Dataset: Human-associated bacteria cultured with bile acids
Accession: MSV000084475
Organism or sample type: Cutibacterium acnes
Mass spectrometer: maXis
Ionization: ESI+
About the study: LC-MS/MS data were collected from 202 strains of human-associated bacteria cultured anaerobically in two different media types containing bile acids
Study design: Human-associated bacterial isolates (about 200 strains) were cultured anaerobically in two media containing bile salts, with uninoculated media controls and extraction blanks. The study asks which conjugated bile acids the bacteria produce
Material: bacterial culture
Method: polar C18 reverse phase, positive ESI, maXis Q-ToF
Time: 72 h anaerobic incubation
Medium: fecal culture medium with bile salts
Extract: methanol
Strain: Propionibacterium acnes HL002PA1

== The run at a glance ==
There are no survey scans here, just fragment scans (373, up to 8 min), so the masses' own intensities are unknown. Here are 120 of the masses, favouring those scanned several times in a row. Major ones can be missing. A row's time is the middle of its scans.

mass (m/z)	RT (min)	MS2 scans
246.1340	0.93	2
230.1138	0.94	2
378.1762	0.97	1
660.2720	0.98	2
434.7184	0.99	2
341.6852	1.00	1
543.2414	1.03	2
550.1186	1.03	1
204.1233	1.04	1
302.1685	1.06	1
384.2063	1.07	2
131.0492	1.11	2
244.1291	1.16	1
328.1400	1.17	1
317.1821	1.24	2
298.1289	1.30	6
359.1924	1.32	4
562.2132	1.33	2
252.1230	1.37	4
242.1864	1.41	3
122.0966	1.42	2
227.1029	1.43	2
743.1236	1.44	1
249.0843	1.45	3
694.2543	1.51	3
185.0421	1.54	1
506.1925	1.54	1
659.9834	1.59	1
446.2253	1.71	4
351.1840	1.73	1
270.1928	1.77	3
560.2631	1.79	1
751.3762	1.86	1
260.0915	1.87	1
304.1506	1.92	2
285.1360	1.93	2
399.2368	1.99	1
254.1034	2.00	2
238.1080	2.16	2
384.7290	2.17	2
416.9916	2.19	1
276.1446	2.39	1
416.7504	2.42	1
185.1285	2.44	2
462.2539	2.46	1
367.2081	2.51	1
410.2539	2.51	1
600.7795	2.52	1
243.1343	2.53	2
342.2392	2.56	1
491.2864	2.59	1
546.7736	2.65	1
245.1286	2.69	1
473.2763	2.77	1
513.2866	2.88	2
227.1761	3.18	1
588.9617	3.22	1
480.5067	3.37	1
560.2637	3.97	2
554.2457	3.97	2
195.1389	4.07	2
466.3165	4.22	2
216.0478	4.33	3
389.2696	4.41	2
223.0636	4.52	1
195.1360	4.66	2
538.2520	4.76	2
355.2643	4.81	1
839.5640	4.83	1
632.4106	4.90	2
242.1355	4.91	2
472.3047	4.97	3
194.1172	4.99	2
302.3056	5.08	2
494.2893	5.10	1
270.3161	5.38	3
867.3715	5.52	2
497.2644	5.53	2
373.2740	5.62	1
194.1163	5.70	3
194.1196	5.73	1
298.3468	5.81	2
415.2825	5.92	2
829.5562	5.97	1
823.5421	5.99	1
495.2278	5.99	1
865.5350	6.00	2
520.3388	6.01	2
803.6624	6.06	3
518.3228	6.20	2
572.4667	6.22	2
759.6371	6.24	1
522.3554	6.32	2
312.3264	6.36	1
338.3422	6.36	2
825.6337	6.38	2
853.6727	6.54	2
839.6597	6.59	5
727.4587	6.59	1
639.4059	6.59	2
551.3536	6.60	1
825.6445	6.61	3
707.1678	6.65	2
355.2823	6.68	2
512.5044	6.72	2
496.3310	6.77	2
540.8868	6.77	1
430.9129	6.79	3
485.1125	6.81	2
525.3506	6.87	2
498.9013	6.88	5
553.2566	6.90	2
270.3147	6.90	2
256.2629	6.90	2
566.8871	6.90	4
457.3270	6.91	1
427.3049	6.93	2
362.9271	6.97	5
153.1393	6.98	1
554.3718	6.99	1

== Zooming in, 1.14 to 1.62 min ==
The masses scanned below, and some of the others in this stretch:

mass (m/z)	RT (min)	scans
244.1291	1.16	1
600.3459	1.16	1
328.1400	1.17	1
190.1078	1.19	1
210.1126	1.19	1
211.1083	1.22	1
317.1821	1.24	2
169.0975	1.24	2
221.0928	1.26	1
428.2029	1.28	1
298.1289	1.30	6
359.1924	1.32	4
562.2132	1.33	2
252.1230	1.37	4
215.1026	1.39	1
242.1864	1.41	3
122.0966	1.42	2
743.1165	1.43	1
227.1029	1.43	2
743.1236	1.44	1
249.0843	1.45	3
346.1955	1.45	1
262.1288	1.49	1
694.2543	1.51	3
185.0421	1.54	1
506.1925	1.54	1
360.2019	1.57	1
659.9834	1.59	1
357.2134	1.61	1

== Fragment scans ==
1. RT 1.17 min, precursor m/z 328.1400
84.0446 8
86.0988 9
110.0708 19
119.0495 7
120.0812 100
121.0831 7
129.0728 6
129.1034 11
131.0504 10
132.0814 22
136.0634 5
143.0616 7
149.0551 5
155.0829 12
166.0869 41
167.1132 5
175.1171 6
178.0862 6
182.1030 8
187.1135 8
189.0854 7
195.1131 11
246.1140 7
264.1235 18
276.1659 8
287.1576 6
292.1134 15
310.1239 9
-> Ion C15H22NO7+, likely [M+H]+ of C15H21NO7; structure open. A better scan would help confirm this.
Peak formulas, by exact mass: 264.1235 = C14H18NO4+ (CH2O2 + H2O lost); 182.1030 = C6H16NO5+; 178.0862 = C10H12NO2+; 166.0869 = C9H12NO2+; 132.0814 = C9H10N+; 120.0812 = C8H10N+; 119.0495 = C8H7O+; 84.0446 = C4H6NO+

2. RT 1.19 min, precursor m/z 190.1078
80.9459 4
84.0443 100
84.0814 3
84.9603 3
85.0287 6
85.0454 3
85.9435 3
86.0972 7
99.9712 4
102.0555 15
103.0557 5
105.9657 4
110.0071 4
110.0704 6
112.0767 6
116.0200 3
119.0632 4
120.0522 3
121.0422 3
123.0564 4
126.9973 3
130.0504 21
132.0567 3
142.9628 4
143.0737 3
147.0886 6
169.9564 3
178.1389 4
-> The ion is C8H16NO4+. Class: Carboxylic acids and derivatives. A better scan would help confirm this.
Peak formulas, by exact mass: 130.0504 = C5H8NO3+ (C3H8O lost); 102.0555 = C4H8NO2+ (C4H8O2 lost); 86.0972 = C5H12N+; 85.0287 = C4H5O2+; 84.0443 = C4H6NO+

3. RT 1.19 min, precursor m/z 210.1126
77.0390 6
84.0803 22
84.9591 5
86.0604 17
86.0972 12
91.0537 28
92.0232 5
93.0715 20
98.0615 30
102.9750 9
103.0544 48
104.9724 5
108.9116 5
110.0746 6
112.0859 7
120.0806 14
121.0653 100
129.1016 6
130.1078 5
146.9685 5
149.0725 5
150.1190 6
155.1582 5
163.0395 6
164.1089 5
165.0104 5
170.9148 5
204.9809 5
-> Ion C11H16NO3+, likely [M+H]+ of C11H15NO3; structure open.
Peak formulas, by exact mass: 121.0653 = C8H9O+ (C3H7NO2 lost); 120.0806 = C8H10N+ (C3H6O3 lost); 103.0544 = C8H7+; 91.0537 = C7H7+; 86.0972 = C5H12N+; 86.0604 = C4H8NO+; 84.0803 = C5H10N+; 77.0390 = C6H5+

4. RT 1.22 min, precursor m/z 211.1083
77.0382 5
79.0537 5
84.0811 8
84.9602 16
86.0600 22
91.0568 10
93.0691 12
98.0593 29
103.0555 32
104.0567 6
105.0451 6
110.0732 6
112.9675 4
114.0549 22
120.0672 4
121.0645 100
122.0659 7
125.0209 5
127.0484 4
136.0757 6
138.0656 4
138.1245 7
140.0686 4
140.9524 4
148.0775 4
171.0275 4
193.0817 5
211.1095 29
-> Tentative composition C10H15N2O3+.
Peak formulas, by exact mass: 211.1095 = C10H15N2O3+ (precursor); 136.0757 = C8H10NO+ (C2H5NO2 lost); 121.0645 = C8H9O+ (C2H6N2O2 lost); 114.0549 = C5H8NO2+ (C5H7NO lost); 105.0451 = C6H5N2+; 98.0593 = C5H8NO+; 93.0691 = C7H9+; 86.0600 = C4H8NO+; 84.0811 = C5H10N+; 79.0537 = C6H7+; 77.0382 = C6H5+

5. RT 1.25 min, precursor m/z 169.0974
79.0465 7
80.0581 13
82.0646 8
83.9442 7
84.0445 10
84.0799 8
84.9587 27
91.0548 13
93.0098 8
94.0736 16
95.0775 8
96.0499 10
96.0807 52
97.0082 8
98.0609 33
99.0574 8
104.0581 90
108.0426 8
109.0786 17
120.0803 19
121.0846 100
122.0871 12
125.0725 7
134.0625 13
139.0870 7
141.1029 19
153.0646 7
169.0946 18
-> Tentative composition C8H13N2O2+.

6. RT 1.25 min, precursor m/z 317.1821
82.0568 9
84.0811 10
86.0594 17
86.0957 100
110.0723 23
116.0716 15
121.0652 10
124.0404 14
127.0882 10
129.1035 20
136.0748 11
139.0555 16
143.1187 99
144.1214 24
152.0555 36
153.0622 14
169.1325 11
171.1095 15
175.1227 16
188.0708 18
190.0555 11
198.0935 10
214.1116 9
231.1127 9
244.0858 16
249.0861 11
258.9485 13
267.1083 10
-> Ion C13H25N4O5+, likely [M+H]+ of C13H24N4O5; structure open. A better scan would help confirm this.
Peak formulas, by exact mass: 188.0708 = C11H10NO2+; 175.1227 = C11H15N2+; 169.1325 = C9H17N2O+; 152.0555 = C4H10NO5+; 143.1187 = C7H15N2O+; 136.0748 = C8H10NO+; 121.0652 = C8H9O+; 86.0957 = C5H12N+; 86.0594 = C4H8NO+; 84.0811 = C5H10N+
Chance of each structure for C13H24N4O5 [M+H]+: Gly-Leu-Gln, CC(C)CC(NC(=O)CN)C(=O)NC(CCC(N)=O)C(=O)O 6%; Gly-Ile-Gln, CCC(C)C(NC(=O)CN)C(=O)NC(CCC(N)=O)C(=O)O 3%; CCC(C)C(NC(=O)CNC(=O)CN)C(=O)NC(C)C(=O)O 3%; not listed 88%

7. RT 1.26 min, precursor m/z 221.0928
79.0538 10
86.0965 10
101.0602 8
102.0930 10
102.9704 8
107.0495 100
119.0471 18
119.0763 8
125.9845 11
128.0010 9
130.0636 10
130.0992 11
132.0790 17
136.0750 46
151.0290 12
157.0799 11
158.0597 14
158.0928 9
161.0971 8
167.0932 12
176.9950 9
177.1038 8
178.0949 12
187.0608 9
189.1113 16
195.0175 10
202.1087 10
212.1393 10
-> Tentative composition C11H13N2O3+.
Peak formulas, by exact mass: 167.0932 = C9H13NO2+•; 158.0597 = C10H8NO+ (CH5NO2 lost); 136.0750 = C8H10NO+ (C3H3NO2 lost); 107.0495 = C7H7O+; 101.0602 = C5H9O2+; 79.0538 = C6H7+
Chance of each structure for C11H12N2O3 [M+H]+: O=C1CNC(=O)C(Cc2ccc(O)cc2)N1 21%; not listed 79%

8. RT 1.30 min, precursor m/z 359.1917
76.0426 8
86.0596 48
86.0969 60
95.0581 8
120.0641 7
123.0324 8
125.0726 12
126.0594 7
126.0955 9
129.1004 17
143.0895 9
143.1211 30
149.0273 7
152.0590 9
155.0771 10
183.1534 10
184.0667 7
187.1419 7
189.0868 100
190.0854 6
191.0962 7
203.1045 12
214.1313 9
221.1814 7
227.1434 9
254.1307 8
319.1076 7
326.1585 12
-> Ion C15H27N4O6+, likely [M+H]+ of C15H26N4O6; structure open. Class: Carboxylic acids and derivatives. A better scan would help confirm this.
Peak formulas, by exact mass: 326.1585 = C14H22N4O5+•; 190.0854 = C11H12NO2+; 189.0868 = C7H13N2O4+; 86.0969 = C5H12N+; 86.0596 = C4H8NO+
Chance of each structure for C15H26N4O6 [M+H]+: CC(C)CC(NC(=O)CN)C(=O)N1CC(O)CC1C(=O)NCC(=O)O (in silico) 9%; CCC(C)C(NC(=O)CN)C(=O)N1CC(O)CC1C(=O)NCC(=O)O (in silico) 4%; not listed 87%

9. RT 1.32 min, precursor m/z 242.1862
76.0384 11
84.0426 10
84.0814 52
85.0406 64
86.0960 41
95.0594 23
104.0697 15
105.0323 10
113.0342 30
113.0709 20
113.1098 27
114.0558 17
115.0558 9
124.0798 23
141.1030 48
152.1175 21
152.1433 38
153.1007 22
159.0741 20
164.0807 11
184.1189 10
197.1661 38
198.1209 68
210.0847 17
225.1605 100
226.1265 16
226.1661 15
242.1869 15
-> Tentative composition C12H24N3O2+.
Peak formulas, by exact mass: 242.1869 = C12H24N3O2+ (precursor); 225.1605 = C12H21N2O2+ (NH3 lost); 152.1433 = C10H18N+ (C2H6N2O2 lost); 152.1175 = C8H14N3+ (C4H10O2 lost); 141.1030 = C7H13N2O+; 114.0558 = C5H8NO2+; 113.0709 = C5H9N2O+; 113.0342 = C4H5N2O2+; 104.0697 = C4H10NO2+; 95.0594 = C5H7N2+; 86.0960 = C5H12N+; 85.0406 = C3H5N2O+; 84.0814 = C5H10N+; 76.0384 = C2H6NO2+

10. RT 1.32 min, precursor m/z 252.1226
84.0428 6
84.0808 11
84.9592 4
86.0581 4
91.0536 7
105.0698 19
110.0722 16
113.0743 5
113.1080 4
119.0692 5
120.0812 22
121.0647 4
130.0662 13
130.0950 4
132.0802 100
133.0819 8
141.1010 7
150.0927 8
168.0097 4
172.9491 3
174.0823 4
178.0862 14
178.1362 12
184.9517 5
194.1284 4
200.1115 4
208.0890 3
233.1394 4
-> Tentative composition C13H18NO4+.
Peak formulas, by exact mass: 178.1362 = C12H18O+•; 178.0862 = C10H12NO2+ (C3H6O2 lost); 132.0802 = C9H10N+; 121.0647 = C8H9O+; 120.0812 = C8H10N+; 105.0698 = C8H9+; 91.0536 = C7H7+; 84.0808 = C5H10N+

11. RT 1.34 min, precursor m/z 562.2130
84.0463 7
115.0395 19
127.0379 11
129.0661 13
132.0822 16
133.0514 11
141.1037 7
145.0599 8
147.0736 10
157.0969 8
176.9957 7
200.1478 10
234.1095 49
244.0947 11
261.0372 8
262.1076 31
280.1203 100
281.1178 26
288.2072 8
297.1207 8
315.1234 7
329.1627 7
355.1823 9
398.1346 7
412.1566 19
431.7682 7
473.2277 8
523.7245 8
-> Tentative composition C24H36NO14+. A better scan would help confirm this.
Peak formulas, by exact mass: 281.1178 = C18H17O3+; 262.1076 = C14H16NO4+; 244.0947 = C11H16O6+•; 133.0514 = C8H7NO+•; 115.0395 = C5H7O3+

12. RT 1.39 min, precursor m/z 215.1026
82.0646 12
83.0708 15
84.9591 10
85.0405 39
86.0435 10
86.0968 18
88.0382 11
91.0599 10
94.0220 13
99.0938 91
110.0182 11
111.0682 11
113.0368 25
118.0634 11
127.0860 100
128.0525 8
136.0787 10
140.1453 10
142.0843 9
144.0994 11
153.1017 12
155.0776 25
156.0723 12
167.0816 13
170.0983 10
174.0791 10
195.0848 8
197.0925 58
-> Ion C9H15N2O4+, likely [M+H]+ of C9H14N2O4; structure open.

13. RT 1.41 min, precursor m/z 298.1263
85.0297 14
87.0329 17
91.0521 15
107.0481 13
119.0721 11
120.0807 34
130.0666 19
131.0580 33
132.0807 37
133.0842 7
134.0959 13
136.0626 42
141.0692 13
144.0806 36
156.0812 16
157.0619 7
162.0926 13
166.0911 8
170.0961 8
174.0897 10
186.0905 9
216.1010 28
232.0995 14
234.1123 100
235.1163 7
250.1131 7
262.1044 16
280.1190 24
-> Ion C14H20NO6+, likely [M+H]+ of C14H19NO6; structure open.
Peak formulas, by exact mass: 280.1190 = C14H18NO5+ (H2O lost); 234.1123 = C13H16NO3+ (CH2O2 + H2O lost); 216.1010 = C13H14NO2+; 186.0905 = C12H12NO+; 170.0961 = C12H12N+; 156.0812 = C11H10N+; 144.0806 = C10H10N+; 141.0692 = C11H9+; 134.0959 = C9H12N+; 132.0807 = C9H10N+; 120.0807 = C8H10N+; 119.0721 = C8H9N+•
Chance of each structure for C14H19NO6 [M+H]+: O=C(O)C(Cc1ccccc1)NCC1(O)OCC(O)C1O 38%; O=CC(O)C(O)C(O)CNC(Cc1ccccc1)C(=O)O (in silico) 3%; not listed 59%

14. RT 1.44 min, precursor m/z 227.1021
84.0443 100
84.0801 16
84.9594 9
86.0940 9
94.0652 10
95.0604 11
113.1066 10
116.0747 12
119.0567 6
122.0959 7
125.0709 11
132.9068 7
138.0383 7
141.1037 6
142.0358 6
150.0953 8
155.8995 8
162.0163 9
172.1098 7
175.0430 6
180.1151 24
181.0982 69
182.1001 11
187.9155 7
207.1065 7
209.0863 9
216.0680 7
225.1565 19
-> Ion C10H15N2O4+, likely [M+H]+ of C10H14N2O4; structure open. Class: Carboxylic acids and derivatives.
Peak formulas, by exact mass: 181.0982 = C9H13N2O2+ (CH2O2 lost); 125.0709 = C6H9N2O+; 122.0959 = C8H12N+; 113.1066 = C6H13N2+; 95.0604 = C5H7N2+; 94.0652 = C6H8N+; 84.0801 = C5H10N+; 84.0443 = C4H6NO+

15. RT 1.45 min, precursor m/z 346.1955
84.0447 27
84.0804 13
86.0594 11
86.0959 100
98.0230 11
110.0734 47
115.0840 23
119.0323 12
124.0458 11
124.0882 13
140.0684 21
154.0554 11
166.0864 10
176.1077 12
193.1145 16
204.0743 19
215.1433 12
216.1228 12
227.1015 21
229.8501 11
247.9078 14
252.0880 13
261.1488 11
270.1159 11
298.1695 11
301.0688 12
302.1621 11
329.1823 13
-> Tentative composition C15H28N3O6+. A better scan would help confirm this.
Peak formulas, by exact mass: 227.1015 = C10H15N2O4+; 216.1228 = C10H18NO4+; 176.1077 = C11H14NO+; 166.0864 = C9H12NO2+; 98.0230 = C4H4NO2+; 86.0959 = C5H12N+; 86.0594 = C4H8NO+; 84.0804 = C5H10N+; 84.0447 = C4H6NO+
Chance of each structure for C15H27N3O6 [M+H]+: Leu-Asp-Val, CC(C)CC(N)C(=O)NC(CC(=O)O)C(=O)NC(C(=O)O)C(C)C 10%; Leu-Val-Asp, CC(C)CC(N)C(=O)NC(C(=O)NC(CC(=O)O)C(=O)O)C(C)C 9%; Ile-Val-Asp, CCC(C)C(N)C(=O)NC(C(=O)NC(CC(=O)O)C(=O)O)C(C)C 8%; Ile-Asp-Val, CCC(C)C(N)C(=O)NC(CC(=O)O)C(=O)NC(C(=O)O)C(C)C 5%; Val-Leu-Asp, CC(C)CC(NC(=O)C(N)C(C)C)C(=O)NC(CC(=O)O)C(=O)O 5%; not listed 63%

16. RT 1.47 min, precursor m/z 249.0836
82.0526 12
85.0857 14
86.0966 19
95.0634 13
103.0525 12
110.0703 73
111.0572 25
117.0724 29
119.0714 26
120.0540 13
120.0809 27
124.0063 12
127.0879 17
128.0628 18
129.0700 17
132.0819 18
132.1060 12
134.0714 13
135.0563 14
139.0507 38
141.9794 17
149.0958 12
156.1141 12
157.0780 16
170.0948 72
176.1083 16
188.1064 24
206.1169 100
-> Elutes with scan 14, and the two masses fit one molecule, C10H14N2O4, as [M+H]+ there and [M+Na]+ here. That would make the ion C10H14N2NaO4+.

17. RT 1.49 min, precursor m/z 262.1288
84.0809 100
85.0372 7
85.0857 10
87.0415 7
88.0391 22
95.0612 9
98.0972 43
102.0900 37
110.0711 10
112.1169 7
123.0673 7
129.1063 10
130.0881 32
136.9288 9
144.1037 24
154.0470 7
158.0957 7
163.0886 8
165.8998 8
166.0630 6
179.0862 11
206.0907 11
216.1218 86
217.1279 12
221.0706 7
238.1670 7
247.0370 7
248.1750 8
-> Ion C11H20NO6+, likely [M+H]+ of C11H19NO6; structure open. Class: Carboxylic acids and derivatives.
Peak formulas, by exact mass: 216.1218 = C10H18NO4+ (CH2O2 lost); 98.0972 = C6H12N+; 88.0391 = C3H6NO2+; 84.0809 = C5H10N+

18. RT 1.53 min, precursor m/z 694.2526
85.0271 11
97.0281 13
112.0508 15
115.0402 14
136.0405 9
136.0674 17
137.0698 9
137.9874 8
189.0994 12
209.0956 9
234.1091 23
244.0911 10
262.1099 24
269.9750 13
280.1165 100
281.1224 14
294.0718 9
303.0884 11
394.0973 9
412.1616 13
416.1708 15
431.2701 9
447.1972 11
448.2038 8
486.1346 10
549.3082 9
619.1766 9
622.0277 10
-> Tentative composition C29H44NO18+. A better scan would help confirm this.
Peak formulas, by exact mass: 448.2038 = C16H34NO13+; 412.1616 = C19H26NO9+; 394.0973 = C14H20NO12+; 303.0884 = C19H13NO3+•; 280.1165 = C14H18NO5+; 209.0956 = C15H13O+; 97.0281 = C5H5O2+

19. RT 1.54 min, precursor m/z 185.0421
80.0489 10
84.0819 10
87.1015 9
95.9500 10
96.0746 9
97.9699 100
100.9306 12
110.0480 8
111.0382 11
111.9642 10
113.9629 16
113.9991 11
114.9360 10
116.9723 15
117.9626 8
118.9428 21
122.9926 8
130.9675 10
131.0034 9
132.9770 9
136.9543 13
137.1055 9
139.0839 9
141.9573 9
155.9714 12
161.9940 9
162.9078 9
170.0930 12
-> By mass alone: 80.0489 C5H6N+.

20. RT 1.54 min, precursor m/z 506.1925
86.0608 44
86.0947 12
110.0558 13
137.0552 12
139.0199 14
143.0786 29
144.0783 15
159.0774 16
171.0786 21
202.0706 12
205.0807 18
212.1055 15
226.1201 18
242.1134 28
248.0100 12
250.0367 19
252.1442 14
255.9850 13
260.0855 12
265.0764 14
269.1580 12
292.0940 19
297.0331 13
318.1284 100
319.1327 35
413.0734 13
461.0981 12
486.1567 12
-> By mass alone: 86.0608 C4H8NO+.

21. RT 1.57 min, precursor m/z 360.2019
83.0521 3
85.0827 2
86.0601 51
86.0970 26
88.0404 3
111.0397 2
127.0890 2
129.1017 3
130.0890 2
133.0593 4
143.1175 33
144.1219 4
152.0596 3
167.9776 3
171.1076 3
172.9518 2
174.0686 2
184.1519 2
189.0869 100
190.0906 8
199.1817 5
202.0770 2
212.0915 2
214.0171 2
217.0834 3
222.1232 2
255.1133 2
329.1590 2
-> By mass alone: 86.0970 C5H12N+, 86.0601 C4H8NO+. Often a marker: 86.0970 (leucine or isoleucine immonium); isomers are possible.

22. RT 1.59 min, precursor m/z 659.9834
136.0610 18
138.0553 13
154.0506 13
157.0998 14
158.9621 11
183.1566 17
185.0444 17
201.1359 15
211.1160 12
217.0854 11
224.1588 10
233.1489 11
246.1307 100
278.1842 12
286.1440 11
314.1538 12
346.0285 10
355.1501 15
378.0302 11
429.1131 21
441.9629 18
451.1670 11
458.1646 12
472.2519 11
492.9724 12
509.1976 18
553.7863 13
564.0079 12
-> By mass alone: 154.0506 C7H8NO3+, 138.0553 C7H8NO2+.

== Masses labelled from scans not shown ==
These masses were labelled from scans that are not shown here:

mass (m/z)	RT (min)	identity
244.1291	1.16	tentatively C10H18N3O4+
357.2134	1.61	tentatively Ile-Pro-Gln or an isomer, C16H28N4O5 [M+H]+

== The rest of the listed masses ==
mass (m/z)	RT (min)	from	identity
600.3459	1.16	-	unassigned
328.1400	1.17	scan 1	probably C15H21NO7 [M+H]+
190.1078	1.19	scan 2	probably C8H16NO4+
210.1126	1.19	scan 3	probably C11H15NO3 [M+H]+
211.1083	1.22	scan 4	tentatively C10H15N2O3+
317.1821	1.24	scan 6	probably C13H24N4O5 [M+H]+
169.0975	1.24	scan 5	tentatively C8H13N2O2+
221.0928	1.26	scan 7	tentatively C11H13N2O3+
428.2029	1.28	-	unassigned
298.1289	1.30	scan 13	probably C14H19NO6 [M+H]+
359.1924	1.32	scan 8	probably C15H26N4O6 [M+H]+
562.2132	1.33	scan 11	tentatively C24H36NO14+
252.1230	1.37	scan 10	tentatively C13H18NO4+
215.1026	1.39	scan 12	probably C9H14N2O4 [M+H]+
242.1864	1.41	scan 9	tentatively C12H24N3O2+
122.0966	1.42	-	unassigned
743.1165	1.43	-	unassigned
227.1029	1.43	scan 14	probably C10H14N2O4 [M+H]+
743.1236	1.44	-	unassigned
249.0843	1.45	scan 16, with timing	probably [M+Na]+ of the molecule that gives 227.1029 (C10H14N2O4)
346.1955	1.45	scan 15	tentatively C15H28N3O6+
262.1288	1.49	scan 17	probably C11H19NO6 [M+H]+
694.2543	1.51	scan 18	tentatively C29H44NO18+
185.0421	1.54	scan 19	unassigned
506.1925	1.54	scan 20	unassigned
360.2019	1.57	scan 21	unassigned
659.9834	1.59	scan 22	unassigned

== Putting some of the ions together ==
- At 1.43 min, 2 masses probably come from one molecule, C10H14N2O4: 227.1029 [M+H]+ and 249.0843 [M+Na]+.